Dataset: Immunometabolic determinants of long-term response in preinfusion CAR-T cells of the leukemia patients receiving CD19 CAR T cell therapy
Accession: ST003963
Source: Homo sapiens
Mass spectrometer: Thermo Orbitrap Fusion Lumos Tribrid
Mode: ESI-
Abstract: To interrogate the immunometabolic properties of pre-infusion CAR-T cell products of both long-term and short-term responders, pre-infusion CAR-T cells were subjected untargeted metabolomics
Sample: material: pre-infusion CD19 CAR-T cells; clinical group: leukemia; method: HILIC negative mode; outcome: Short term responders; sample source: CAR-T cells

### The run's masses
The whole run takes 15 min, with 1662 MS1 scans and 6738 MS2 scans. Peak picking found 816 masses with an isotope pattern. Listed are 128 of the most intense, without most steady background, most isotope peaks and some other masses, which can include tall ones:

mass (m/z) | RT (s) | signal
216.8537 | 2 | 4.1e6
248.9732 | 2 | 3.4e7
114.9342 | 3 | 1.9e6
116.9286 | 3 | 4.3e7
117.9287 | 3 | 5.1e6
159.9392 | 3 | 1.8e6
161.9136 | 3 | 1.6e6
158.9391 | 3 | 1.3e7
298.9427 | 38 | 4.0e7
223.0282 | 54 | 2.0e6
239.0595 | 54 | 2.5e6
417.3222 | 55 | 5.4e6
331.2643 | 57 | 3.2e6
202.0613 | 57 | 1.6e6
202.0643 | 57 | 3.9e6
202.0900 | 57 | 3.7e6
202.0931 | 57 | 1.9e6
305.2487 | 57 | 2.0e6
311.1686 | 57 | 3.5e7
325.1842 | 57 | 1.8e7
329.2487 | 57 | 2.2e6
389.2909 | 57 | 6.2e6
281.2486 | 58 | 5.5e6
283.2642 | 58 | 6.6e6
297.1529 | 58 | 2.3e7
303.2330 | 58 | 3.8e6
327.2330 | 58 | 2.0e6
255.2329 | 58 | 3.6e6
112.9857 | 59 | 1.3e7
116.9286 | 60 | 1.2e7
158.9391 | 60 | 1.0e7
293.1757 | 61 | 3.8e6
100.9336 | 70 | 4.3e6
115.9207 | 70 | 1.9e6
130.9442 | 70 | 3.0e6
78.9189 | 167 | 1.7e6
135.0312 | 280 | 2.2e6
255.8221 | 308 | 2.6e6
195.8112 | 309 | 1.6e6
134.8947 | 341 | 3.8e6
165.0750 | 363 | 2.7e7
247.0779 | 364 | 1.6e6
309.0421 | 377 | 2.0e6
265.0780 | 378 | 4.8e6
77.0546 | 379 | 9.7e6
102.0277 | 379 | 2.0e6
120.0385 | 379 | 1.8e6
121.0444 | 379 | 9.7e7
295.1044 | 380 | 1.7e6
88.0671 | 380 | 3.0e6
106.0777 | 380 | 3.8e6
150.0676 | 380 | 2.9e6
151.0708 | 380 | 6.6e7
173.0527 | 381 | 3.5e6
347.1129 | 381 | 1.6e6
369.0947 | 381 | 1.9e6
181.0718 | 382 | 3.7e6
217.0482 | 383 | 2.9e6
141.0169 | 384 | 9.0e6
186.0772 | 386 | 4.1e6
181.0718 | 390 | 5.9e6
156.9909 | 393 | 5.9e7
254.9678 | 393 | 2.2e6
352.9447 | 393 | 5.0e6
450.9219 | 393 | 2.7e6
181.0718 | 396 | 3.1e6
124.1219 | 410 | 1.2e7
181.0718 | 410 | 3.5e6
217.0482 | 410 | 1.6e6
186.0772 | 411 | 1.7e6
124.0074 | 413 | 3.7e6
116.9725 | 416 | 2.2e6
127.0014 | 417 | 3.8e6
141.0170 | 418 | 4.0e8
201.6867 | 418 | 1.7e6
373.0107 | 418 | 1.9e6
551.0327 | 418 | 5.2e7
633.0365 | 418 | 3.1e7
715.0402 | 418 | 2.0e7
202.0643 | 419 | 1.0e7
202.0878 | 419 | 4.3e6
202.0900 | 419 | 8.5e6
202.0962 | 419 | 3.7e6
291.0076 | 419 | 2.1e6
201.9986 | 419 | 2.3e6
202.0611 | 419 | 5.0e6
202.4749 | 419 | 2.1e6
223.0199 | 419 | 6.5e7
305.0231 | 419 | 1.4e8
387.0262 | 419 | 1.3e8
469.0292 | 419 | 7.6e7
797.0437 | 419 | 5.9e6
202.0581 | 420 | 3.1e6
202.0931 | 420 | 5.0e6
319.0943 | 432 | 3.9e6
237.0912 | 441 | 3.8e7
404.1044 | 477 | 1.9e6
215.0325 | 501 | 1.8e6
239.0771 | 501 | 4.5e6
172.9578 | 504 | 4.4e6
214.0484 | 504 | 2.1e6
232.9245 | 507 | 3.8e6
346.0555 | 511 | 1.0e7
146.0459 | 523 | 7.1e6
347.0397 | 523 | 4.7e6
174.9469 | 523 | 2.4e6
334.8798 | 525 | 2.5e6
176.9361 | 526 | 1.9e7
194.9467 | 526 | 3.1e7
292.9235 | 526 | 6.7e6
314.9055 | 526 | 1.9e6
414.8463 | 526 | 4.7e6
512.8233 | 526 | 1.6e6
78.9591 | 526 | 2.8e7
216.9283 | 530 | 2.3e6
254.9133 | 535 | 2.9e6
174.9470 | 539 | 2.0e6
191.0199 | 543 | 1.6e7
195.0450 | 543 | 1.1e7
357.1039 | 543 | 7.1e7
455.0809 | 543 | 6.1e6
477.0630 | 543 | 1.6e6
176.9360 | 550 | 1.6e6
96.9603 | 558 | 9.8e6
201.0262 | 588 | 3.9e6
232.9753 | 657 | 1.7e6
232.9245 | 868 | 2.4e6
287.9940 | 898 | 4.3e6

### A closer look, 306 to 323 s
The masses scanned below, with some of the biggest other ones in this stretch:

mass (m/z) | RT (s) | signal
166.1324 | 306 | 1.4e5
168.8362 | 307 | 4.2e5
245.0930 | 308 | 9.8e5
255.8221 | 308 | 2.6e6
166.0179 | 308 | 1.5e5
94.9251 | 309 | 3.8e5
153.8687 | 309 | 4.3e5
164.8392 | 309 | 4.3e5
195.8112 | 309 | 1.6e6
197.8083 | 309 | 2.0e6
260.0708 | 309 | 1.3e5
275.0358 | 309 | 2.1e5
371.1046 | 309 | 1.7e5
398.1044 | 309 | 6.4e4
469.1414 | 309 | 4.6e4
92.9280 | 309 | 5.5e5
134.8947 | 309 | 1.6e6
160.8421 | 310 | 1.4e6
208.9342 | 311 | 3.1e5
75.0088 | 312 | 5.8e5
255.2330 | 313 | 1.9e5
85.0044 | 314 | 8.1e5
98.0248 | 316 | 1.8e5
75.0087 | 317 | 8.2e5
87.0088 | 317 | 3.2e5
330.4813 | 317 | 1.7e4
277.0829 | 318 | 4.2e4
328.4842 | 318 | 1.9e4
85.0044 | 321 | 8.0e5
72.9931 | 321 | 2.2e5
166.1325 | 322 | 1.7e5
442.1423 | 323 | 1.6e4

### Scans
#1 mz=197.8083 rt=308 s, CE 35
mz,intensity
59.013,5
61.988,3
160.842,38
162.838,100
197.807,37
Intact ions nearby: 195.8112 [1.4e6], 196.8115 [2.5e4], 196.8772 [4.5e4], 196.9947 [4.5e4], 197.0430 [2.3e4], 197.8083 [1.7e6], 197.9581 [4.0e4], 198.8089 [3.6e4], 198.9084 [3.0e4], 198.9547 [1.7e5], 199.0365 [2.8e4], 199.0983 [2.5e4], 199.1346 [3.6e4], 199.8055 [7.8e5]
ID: Likely inorganic or metal-containing ion. This scan alone may not settle the call.

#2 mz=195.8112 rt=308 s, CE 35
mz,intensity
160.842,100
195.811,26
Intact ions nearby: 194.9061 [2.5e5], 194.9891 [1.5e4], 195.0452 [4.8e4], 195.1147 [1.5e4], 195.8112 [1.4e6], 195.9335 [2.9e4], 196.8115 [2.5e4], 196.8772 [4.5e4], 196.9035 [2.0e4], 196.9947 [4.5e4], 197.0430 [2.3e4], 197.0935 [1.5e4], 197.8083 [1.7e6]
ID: Likely inorganic or metal-containing ion. This scan alone may not settle the call.

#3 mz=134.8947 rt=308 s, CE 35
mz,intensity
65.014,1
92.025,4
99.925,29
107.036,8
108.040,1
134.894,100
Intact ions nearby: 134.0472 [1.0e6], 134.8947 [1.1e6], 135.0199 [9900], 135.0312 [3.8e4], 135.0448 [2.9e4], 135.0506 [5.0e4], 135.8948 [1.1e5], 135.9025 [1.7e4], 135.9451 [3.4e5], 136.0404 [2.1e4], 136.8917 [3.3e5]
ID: Not annotated.

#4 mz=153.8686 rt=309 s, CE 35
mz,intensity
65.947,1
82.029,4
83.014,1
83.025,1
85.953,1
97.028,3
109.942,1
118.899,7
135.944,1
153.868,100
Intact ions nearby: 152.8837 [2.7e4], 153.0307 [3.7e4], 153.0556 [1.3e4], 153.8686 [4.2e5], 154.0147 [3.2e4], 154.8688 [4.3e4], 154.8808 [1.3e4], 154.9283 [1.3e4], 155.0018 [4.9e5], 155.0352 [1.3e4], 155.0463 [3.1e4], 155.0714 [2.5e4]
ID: Unknown.

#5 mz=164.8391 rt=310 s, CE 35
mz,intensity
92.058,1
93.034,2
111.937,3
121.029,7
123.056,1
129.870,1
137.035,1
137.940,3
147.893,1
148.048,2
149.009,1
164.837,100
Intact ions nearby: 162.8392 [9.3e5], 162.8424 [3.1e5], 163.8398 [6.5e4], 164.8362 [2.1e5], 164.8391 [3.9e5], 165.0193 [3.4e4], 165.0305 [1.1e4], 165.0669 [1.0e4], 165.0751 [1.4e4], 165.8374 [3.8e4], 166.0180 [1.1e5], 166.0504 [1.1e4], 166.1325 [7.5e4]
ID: No confident match or formula.

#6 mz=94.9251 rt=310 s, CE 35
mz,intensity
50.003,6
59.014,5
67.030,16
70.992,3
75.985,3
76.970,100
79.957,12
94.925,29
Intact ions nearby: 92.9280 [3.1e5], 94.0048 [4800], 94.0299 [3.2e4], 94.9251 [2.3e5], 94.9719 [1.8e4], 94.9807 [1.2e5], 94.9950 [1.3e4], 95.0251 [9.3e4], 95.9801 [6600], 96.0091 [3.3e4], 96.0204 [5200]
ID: Likely inorganic or metal-containing ion. The spectrum may be mixed.

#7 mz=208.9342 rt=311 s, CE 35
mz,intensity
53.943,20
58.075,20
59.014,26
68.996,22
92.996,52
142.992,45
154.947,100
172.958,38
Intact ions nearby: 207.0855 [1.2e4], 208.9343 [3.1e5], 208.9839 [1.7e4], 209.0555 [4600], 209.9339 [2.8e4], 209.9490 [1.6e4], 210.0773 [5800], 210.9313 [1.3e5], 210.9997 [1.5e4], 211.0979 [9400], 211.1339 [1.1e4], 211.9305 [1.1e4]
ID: Losses from the precursor: HCl to 172.958.

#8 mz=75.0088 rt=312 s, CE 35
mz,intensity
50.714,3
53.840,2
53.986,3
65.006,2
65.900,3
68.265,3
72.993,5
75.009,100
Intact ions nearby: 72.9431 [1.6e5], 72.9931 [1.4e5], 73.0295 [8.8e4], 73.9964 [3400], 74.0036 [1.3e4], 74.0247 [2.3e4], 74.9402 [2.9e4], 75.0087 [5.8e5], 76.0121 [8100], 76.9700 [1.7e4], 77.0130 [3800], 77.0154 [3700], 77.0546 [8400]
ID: Ion C2H3O3-, likely [M-H]- of C2H4O3; structure open.

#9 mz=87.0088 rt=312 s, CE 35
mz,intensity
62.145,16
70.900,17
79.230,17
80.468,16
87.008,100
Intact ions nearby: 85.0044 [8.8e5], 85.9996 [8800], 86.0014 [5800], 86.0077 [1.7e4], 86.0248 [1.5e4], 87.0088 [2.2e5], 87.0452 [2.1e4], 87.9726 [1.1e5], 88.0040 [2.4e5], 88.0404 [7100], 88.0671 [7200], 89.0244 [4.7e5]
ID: Ion formula C3H3O3-; adduct and structure open. This scan alone may not settle the call.

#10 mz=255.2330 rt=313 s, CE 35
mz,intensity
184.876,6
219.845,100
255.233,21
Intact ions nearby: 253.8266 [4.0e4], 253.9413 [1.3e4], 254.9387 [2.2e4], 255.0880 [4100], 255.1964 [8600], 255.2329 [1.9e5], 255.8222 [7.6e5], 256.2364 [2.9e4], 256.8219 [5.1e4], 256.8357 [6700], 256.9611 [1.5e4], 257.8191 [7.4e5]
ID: Best ion formula, uncertain: C16H31O2-. This scan alone may not settle the call. Some main peaks are unassigned, so the spectrum may be mixed. The spectrum may be mixed.

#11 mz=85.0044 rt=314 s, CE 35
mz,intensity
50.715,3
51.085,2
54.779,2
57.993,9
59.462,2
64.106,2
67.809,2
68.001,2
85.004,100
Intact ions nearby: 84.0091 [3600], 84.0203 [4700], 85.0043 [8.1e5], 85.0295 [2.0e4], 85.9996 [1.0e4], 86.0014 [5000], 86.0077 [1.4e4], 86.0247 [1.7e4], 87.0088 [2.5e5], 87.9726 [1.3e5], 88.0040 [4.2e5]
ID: Ion C2HN2O2-, likely [M-H]- of C2H2N2O2; structure open.

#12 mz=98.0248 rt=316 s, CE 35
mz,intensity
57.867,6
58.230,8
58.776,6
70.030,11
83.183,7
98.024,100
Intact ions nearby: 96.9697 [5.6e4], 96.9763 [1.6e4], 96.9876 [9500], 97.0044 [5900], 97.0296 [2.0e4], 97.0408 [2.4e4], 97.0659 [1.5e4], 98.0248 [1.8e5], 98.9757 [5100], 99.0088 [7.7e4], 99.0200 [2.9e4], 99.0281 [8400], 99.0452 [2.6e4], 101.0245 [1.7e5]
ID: Ion formula C4H4NO2-; adduct and structure open. This scan alone may not settle the call.

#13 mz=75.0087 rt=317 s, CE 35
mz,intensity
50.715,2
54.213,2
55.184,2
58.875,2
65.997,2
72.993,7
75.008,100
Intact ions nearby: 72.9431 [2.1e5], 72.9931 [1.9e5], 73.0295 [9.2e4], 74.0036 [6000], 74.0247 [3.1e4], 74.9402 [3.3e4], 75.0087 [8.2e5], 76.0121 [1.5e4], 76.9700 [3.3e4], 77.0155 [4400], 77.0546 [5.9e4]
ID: Ion formula C2H3O3-; adduct and structure open. This scan alone may not settle the call.

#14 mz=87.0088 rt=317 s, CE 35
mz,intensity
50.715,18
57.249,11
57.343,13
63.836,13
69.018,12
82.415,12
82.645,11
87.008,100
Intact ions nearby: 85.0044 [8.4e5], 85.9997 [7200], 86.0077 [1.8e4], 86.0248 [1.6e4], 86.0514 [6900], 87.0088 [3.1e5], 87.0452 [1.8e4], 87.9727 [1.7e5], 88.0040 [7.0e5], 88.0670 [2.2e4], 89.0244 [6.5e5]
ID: Ion formula C3H3O3-; adduct and structure open. This scan alone may not settle the call.

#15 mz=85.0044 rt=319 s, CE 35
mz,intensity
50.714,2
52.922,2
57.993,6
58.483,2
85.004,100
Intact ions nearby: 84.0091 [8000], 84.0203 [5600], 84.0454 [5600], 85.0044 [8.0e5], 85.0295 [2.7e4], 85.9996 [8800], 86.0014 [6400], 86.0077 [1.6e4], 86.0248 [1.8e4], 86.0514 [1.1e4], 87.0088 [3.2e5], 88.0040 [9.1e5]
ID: Ion C2HN2O2-, likely [M-H]- of C2H2N2O2; structure open. This scan alone may not settle the call.
Annotated peaks: 85.004: C2HN2O2- (precursor); 57.993: CNO2- (HCN lost)

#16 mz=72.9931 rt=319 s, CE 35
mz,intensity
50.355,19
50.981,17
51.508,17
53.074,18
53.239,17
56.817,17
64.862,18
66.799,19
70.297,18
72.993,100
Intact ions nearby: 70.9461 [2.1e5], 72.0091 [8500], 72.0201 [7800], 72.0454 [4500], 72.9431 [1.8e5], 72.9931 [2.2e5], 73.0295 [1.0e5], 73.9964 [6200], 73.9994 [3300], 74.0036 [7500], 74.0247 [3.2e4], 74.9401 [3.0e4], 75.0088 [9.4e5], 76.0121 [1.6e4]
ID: Ion formula C2HO3-; adduct and structure open. This scan alone may not settle the call. Some main peaks are unassigned, so the spectrum may be mixed. The spectrum may be mixed.

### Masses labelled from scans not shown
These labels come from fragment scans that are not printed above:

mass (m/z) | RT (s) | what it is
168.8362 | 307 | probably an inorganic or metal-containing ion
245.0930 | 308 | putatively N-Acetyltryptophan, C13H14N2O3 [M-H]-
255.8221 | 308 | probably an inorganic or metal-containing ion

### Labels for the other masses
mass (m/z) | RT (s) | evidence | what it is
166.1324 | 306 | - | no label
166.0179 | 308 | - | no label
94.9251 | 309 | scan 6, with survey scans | probably an isotope peak of 92.9280
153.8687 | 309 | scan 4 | no label
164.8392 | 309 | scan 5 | no label
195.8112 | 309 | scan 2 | probably an inorganic or metal-containing ion
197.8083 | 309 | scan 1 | probably an inorganic or metal-containing ion
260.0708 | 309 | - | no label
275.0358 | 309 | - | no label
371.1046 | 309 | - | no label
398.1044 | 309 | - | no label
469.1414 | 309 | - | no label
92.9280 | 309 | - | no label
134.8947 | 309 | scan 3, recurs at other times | no label (perhaps background, or a peak's tail)
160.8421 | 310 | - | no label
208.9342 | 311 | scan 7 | no label
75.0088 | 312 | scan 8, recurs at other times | probably C2H4O3 [M-H]- (perhaps background, or a peak's tail)
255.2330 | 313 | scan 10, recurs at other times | tentatively C16H31O2- (the spectrum may be mixed) (perhaps background, or a peak's tail)
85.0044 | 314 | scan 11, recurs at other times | probably C2H2N2O2 [M-H]- (perhaps background, or a peak's tail)
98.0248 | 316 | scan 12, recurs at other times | probably C4H4NO2- (perhaps background, or a peak's tail)
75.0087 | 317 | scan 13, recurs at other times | probably C2H3O3- (perhaps background, or a peak's tail)
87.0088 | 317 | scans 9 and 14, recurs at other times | probably C3H3O3- (perhaps background, or a peak's tail)
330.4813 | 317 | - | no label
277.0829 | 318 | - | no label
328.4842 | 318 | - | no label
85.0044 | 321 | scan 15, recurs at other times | probably C2H2N2O2 [M-H]- (perhaps background, or a peak's tail)
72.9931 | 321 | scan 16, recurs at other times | probably C2HO3- (the spectrum may be mixed) (perhaps background, or a peak's tail)
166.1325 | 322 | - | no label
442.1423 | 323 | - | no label